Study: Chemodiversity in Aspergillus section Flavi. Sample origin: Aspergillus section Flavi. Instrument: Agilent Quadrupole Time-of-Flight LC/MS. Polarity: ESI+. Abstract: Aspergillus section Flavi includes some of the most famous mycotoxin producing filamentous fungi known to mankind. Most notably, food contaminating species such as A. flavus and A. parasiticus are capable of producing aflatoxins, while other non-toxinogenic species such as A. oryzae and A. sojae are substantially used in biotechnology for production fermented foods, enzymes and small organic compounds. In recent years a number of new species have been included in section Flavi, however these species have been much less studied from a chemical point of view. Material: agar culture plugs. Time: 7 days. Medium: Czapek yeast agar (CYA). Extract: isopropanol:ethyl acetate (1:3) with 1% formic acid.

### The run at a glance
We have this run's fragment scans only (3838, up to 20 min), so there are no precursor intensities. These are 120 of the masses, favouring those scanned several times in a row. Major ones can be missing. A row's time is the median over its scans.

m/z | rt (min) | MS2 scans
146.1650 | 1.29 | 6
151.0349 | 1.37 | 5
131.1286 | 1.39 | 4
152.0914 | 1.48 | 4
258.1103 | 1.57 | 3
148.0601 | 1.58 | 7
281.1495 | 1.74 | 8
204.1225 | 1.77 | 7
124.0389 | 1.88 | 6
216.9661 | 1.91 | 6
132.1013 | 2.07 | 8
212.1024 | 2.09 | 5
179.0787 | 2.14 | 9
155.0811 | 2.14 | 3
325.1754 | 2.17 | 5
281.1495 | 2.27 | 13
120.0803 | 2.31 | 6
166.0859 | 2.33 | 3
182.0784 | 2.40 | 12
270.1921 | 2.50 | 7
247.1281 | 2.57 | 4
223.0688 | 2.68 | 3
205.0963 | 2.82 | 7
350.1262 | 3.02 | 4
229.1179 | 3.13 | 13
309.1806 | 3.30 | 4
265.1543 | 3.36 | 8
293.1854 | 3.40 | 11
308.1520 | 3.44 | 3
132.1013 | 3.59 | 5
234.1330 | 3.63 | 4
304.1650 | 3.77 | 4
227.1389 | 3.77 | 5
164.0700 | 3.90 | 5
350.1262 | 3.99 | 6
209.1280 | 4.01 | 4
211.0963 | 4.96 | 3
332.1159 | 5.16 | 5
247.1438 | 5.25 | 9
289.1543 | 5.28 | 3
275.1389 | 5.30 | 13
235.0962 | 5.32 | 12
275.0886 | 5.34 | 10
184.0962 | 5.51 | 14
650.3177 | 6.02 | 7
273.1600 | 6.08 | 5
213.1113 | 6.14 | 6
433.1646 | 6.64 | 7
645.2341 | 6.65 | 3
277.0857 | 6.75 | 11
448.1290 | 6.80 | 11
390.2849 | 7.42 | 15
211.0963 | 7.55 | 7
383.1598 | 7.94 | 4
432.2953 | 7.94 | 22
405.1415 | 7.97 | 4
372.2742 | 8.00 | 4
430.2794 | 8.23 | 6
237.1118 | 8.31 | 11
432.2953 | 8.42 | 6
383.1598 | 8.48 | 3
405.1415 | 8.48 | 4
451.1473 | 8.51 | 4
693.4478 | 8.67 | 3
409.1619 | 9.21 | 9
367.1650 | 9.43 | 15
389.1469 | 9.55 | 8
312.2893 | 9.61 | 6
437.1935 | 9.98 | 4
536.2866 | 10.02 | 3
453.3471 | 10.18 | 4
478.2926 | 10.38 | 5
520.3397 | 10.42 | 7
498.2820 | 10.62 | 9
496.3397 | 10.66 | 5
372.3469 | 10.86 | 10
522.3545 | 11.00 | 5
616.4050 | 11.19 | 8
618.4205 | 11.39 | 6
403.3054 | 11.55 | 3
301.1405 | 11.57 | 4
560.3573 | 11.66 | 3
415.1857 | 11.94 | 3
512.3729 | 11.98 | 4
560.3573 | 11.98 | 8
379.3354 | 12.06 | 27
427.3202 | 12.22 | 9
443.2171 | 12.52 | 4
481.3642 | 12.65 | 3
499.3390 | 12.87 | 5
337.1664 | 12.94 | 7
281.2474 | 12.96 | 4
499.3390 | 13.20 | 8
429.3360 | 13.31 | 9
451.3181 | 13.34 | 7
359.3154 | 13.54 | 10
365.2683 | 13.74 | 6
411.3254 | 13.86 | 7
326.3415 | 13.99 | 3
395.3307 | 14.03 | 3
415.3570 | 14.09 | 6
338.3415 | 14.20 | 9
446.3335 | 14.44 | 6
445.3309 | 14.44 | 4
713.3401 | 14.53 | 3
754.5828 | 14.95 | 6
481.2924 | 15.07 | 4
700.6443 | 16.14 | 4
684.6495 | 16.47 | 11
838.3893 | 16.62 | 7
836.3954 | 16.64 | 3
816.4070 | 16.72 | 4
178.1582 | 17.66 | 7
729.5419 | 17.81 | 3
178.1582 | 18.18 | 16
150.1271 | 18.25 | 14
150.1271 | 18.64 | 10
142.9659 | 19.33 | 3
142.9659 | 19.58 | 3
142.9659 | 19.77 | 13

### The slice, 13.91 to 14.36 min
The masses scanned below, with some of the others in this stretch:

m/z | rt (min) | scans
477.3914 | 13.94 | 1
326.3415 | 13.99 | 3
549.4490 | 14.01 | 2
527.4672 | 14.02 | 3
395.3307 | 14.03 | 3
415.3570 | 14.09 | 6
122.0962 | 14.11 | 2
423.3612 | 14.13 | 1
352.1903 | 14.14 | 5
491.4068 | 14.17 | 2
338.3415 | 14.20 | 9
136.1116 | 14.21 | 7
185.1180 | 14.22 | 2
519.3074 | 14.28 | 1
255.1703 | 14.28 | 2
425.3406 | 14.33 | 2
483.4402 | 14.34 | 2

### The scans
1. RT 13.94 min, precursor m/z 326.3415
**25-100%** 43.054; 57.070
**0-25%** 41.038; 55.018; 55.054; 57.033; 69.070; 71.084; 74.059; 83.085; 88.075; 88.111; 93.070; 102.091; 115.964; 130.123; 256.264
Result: C21H44NO+; most likely C21H43NO as [M+H]+. No structure assigned. Estimated probability 0.98.
Fragment ions:
- 41.038: C3H5+
- 43.054: C3H7+
- 55.018: C3H3O+
- 55.054: C4H7+
- 57.070: C4H9+
- 69.070: C5H9+
- 71.084: C5H11+
- 74.059: C3H8NO+
- 83.085: C6H11+
- 88.075: C4H10NO+
- 88.111: C5H14N+
- 102.091: C5H12NO+

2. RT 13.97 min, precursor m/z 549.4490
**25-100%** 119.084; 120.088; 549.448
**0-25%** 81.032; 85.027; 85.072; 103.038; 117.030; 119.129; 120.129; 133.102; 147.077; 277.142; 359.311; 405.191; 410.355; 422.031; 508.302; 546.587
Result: Best ion formula, uncertain: C32H62NaO5+. Another ion of the same compound would help confirm this.

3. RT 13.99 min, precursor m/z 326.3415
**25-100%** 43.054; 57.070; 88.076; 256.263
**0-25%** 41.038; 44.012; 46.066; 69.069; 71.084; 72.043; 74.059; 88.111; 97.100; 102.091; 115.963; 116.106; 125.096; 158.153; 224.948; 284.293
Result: C21H44NO+; most likely C21H43NO as [M+H]+. No structure assigned. Estimated probability 0.97.
Fragment ions:
- 41.038: C3H5+
- 43.054: C3H7+
- 57.070: C4H9+
- 69.069: C5H9+
- 74.059: C3H8NO+
- 88.076: C4H10NO+
- 88.111: C5H14N+
- 97.100: C7H13+
- 102.091: C5H12NO+
- 116.106: C6H14NO+
- 125.096: C8H13O+
- 256.263: C16H34NO+ loss of C5H10

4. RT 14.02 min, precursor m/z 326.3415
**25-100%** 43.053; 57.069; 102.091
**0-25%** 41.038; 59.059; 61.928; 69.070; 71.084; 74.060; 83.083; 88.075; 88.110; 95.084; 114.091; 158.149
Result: C21H44NO+; most likely C21H43NO as [M+H]+. No structure assigned. Estimated probability 0.97.
Fragment ions:
- 41.038: C3H5+
- 43.053: C3H7+
- 57.069: C4H9+
- 69.070: C5H9+
- 71.084: C5H11+
- 74.060: C3H8NO+
- 88.075: C4H10NO+
- 95.084: C7H11+
- 102.091: C5H12NO+
- 114.091: C6H12NO+

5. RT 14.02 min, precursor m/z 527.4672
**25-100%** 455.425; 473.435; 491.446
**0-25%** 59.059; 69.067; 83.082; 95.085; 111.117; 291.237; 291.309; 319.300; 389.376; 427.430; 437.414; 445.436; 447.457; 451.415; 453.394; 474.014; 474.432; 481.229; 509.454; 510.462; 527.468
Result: Composition C32H63O5+; not identified further. Estimated probability 0.94.
Fragment ions:
- 95.085: C7H11+
- 111.117: C8H15+
- 437.414: C32H53+
- 447.457: C31H59O+ loss of CH4O4
- 451.415: C29H55O3+ loss of C3H8O2
- 455.425: C32H55O+
- 473.435: C32H57O2+ loss of 3 H2O
- 491.446: C32H59O3+ loss of 2 H2O
- 509.454: C32H61O4+ loss of H2O
- 527.468: precursor

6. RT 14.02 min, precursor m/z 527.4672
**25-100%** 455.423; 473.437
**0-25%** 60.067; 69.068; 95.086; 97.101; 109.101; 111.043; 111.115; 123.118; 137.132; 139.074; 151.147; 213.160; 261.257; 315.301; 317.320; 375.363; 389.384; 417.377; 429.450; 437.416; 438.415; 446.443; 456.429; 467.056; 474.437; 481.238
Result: Best ion formula, uncertain: C32H63O5+.

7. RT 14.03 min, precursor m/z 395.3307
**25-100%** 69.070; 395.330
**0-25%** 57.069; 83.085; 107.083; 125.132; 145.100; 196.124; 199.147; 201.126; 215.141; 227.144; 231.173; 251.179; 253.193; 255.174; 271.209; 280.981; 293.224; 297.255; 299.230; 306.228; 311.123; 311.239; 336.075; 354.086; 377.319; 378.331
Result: Composition C28H43O+; not identified further. Estimated probability 1.00. Likely class: Steroids and steroid derivatives.
Possible structures (probability):
- CC(C)C(C)C=CC(C)C1CC=C2C3=C(CCC21C)C1(C)CCC(O)CC1=CC3 as [M+H]+, p=0.23
- Cerevisterol, CC(C)C(C)C=CC(C)C1CCC2C3=CC(O)C4(O)CC(O)CCC4(C)C3CCC21C as [M+H-2H2O]+, p=0.05
- Ergosta-4,6,8,22E-tetraen-11beta-OL, CC(C)C(C)C=CC(C)C1CCC2C3=C(C(O)CC21C)C1(C)CCCC=C1C=C3 as [M+H]+, p=0.04
- 5,6-Epoxyergosterol, CC(C)C(C)C=CC(C)C1CCC2C3=CC4OC45CC(O)CCC5(C)C3CCC21C as [M+H-H2O]+, p=0.03
- other, p=0.65
Fragment ions:
- 57.069: C4H9+
- 69.070: C5H9+
- 83.085: C6H11+
- 125.132: C9H17+
- 145.100: C11H13+
- 196.124: C15H16+•
- 199.147: C15H19+
- 231.173: C16H23O+
- 251.179: C19H23+
- 253.193: C19H25+
- 255.174: C18H23O+
- 377.319: C28H41+ loss of H2O
- 395.330: precursor

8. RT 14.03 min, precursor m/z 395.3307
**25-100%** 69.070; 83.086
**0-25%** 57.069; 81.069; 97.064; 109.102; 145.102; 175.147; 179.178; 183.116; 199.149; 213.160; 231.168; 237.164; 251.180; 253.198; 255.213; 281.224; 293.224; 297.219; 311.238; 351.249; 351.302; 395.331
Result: Composition C28H43O+; not identified further. Estimated probability 1.00.
Fragment ions:
- 57.069: C4H9+
- 69.070: C5H9+
- 81.069: C6H9+
- 83.086: C6H11+
- 97.064: C6H9O+
- 109.102: C8H13+
- 175.147: C13H19+
- 179.178: C13H23+
- 183.116: C14H15+
- 237.164: C18H21+
- 251.180: C19H23+
- 293.224: C22H29+
- 297.219: C21H29O+ loss of C7H14
- 351.302: C26H39+ loss of C2H4O
- 395.331: precursor

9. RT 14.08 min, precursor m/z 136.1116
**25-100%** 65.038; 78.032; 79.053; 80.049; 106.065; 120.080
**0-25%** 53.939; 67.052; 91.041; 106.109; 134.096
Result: Composition C9H14N+; not identified further. Estimated probability 1.00. Likely class: Pyridines and derivatives.
Fragment ions:
- 65.038: C5H5+ loss of C4H9N
- 79.053: C6H7+ loss of C3H7N
- 80.049: C5H6N+ loss of C4H8
- 106.065: C7H8N+ loss of C2H6
- 120.080: C8H10N+ loss of CH4

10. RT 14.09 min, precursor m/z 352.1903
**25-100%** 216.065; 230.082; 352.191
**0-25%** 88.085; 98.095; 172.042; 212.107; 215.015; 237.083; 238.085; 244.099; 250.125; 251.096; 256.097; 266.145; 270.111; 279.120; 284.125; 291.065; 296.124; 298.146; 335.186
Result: Composition C22H26NO3+; not identified further. Estimated probability 0.97.
Fragment ions:
- 212.107: C14H14NO+
- 216.065: C12H10NO3+
- 238.085: C15H12NO2+
- 256.097: C15H14NO3+ loss of C7H12
- 270.111: C16H16NO3+ loss of C6H10
- 335.186: C22H25NO2+•
- 352.191: precursor

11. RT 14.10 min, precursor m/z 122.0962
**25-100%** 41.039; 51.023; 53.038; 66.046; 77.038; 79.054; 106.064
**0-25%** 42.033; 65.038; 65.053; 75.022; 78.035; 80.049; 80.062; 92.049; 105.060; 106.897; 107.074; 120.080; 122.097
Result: C8H12N+; most likely C8H11N as [M+H]+. No structure assigned. Estimated probability 1.00. Likely class: Pyridines and derivatives.
Possible structures for C8H11N [M+H]+ (probability):
- 2,4,6-Trimethylpyridine, Cc1cc(C)nc(C)c1, p=0.28
- 2,3,6-trimethylpyridine, Cc1ccc(C)c(C)n1, p=0.06
- 2,3,5-Trimethylpyridine, Cc1cnc(C)c(C)c1, p=0.04
- other, p=0.62
Fragment ions:
- 41.039: C3H5+ loss of C5H7N
- 51.023: C4H3+ loss of C4H9N
- 53.038: C4H5+ loss of C4H7N
- 65.038: C5H5+ loss of C3H7N
- 77.038: C6H5+ loss of C2H7N
- 79.054: C6H7+ loss of C2H5N
- 80.049: C5H6N+ loss of C3H6
- 92.049: C6H6N+ loss of C2H6
- 106.064: C7H8N+ loss of CH4
- 122.097: precursor

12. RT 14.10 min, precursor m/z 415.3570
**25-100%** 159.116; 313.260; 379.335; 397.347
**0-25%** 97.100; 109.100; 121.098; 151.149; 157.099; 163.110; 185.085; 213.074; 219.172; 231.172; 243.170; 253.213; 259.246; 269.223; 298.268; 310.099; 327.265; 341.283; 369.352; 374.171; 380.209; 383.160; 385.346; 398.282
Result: Composition C28H47O2+; not identified further. Estimated probability 0.97.
Possible structures for C28H46O2 [M+H]+ (probability):
- CC(C)=C(C)CCC(C)C1C(O)CC2C3CC=C4CC(O)CCC4(C)C3CCC21C, p=0.17
- C=C(C)C(C)(O)CCC(C)C1CCC2C3CC=C4CC(O)CCC4(C)C3CCC12C, p=0.11
- C=C(CCC(C)C1C(O)CC2C3CC=C4CC(O)CCC4(C)C3CCC21C)C(C)C, p=0.05
- other, p=0.67
Fragment ions:
- 97.100: C7H13+
- 109.100: C8H13+
- 159.116: C12H15+
- 163.110: C11H15O+
- 341.283: C24H37O+ loss of C4H10O
- 379.335: C28H43+ loss of 2 H2O
- 385.346: C27H45O+ loss of CH2O
- 397.347: C28H45O+ loss of H2O

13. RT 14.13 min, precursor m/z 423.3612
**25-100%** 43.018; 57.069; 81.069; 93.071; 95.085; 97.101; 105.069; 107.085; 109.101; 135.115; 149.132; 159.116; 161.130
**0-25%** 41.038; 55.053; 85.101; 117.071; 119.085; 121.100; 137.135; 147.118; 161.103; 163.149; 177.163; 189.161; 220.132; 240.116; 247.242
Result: Best ion formula, uncertain: C30H47O+. Estimated probability 0.67.
Fragment ions:
- 41.038: C3H5+
- 43.018: C2H3O+
- 55.053: C4H7+
- 57.069: C4H9+
- 81.069: C6H9+
- 85.101: C6H13+
- 95.085: C7H11+
- 97.101: C7H13+
- 107.085: C8H11+
- 109.101: C8H13+
- 119.085: C9H11+
- 135.115: C10H15+
- 149.132: C11H17+
- 159.116: C12H15+
- 163.149: C12H19+
- 177.163: C13H21+
- 247.242: C18H31+

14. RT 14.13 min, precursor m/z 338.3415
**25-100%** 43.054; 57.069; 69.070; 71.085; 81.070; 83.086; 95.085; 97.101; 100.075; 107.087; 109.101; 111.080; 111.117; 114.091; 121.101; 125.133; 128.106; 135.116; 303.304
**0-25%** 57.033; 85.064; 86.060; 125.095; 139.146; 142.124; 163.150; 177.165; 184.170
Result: Lipid FA 22:1 amide (C22H43NO, [M+H]+), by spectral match.
Fragment ions:
- 57.069: C4H9+
- 69.070: C5H9+
- 71.085: C5H11+
- 81.070: C6H9+
- 83.086: C6H11+
- 86.060: C4H8NO+
- 95.085: C7H11+
- 97.101: C7H13+
- 100.075: C5H10NO+
- 109.101: C8H13+
- 111.080: C7H11O+
- 111.117: C8H15+
- 114.091: C6H12NO+
- 121.101: C9H13+
- 125.095: C8H13O+
- 125.133: C9H17+
- 128.106: C7H14NO+
- 135.116: C10H15+
- 303.304: C22H39+ loss of H2O + NH3

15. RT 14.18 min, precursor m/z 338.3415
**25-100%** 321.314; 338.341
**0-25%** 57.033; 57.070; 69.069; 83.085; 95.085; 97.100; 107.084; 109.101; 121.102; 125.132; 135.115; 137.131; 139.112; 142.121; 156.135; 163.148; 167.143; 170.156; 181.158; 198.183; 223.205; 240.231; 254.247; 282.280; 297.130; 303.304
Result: C22H44NO+; most likely C22H43NO as [M+H]+. No structure assigned. Estimated probability 0.95.
Fragment ions:
- 57.033: C3H5O+
- 57.070: C4H9+
- 69.069: C5H9+
- 83.085: C6H11+
- 95.085: C7H11+
- 97.100: C7H13+
- 109.101: C8H13+
- 121.102: C9H13+
- 125.132: C9H17+
- 135.115: C10H15+
- 139.112: C9H15O+
- 142.121: C8H16NO+
- 163.148: C12H19+
- 167.143: C11H19O+
- 181.158: C12H21O+
- 223.205: C15H27O+
- 240.231: C15H30NO+ loss of C7H14
- 254.247: C16H32NO+ loss of C6H12
- 303.304: C22H39+ loss of H2O + NH3
- 321.314: C22H41O+ loss of NH3
- 338.341: precursor

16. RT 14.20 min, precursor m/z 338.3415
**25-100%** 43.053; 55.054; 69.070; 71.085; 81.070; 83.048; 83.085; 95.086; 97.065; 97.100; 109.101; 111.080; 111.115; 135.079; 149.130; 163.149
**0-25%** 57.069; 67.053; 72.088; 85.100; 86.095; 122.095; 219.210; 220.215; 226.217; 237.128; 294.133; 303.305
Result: C22H44NO+; most likely C22H43NO as [M+H]+. No structure assigned. Estimated probability 0.91.
Fragment ions:
- 55.054: C4H7+
- 57.069: C4H9+
- 67.053: C5H7+
- 69.070: C5H9+
- 71.085: C5H11+
- 81.070: C6H9+
- 83.048: C5H7O+
- 83.085: C6H11+
- 85.100: C6H13+
- 95.086: C7H11+
- 97.065: C6H9O+
- 97.100: C7H13+
- 109.101: C8H13+
- 111.080: C7H11O+
- 122.095: C8H12N+
- 226.217: C14H28NO+

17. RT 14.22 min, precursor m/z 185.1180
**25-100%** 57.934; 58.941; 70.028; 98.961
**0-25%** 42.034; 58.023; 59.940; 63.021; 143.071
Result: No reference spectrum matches. No confident formula. Mass differences fit C3H6 to 143.071.

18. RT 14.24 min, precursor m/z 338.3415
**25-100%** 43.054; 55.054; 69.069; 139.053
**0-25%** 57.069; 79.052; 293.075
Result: Composition C22H44NO+; not identified further. Estimated probability 1.00.
Fragment ions:
- 43.054: C3H7+
- 55.054: C4H7+
- 57.069: C4H9+
- 69.069: C5H9+

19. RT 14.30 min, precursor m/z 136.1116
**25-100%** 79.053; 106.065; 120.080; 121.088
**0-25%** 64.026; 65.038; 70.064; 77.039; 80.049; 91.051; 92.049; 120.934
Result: Composition C9H14N+; not identified further. Estimated probability 1.00.
Fragment ions:
- 77.039: C6H5+ loss of C3H9N
- 79.053: C6H7+ loss of C3H7N
- 80.049: C5H6N+ loss of C4H8
- 92.049: C6H6N+ loss of C3H8
- 106.065: C7H8N+ loss of C2H6
- 120.080: C8H10N+ loss of CH4
- 121.088: C8H11N+•

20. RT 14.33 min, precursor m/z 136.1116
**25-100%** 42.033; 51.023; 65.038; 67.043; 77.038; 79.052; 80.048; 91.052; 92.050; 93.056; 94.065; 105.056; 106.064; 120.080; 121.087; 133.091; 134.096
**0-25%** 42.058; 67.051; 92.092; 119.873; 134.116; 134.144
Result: Composition C9H14N+; not identified further. Estimated probability 1.00.
Fragment ions:
- 42.033: C2H4N+ loss of C7H10
- 51.023: C4H3+ loss of C5H11N
- 65.038: C5H5+ loss of C4H9N
- 77.038: C6H5+ loss of C3H9N
- 80.048: C5H6N+ loss of C4H8
- 92.050: C6H6N+ loss of C3H8
- 94.065: C6H8N+ loss of C3H6
- 106.064: C7H8N+ loss of C2H6
- 120.080: C8H10N+ loss of CH4

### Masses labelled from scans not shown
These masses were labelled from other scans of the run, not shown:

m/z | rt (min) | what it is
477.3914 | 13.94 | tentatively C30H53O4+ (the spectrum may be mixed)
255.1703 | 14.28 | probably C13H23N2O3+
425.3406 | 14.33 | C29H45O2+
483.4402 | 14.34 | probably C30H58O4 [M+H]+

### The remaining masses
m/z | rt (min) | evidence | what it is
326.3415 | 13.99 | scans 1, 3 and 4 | probably C21H43NO [M+H]+
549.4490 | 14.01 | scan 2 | tentatively C32H62NaO5+
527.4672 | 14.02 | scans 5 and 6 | C32H63O5+
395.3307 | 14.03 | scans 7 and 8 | C28H43O+
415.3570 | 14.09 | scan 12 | C28H47O2+
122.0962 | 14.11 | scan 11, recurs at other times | probably C8H11N [M+H]+ (perhaps background, or a peak's tail)
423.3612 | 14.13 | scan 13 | tentatively C30H47O+
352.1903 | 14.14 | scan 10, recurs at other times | C22H26NO3+ (perhaps background, or a peak's tail)
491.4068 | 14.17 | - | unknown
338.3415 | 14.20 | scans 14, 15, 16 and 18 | putatively FA 22:1 amide, C22H43NO [M+H]+, usually a lab contaminant
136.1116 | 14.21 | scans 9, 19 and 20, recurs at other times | C9H14N+ (perhaps background, or a peak's tail)
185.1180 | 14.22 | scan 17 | unknown
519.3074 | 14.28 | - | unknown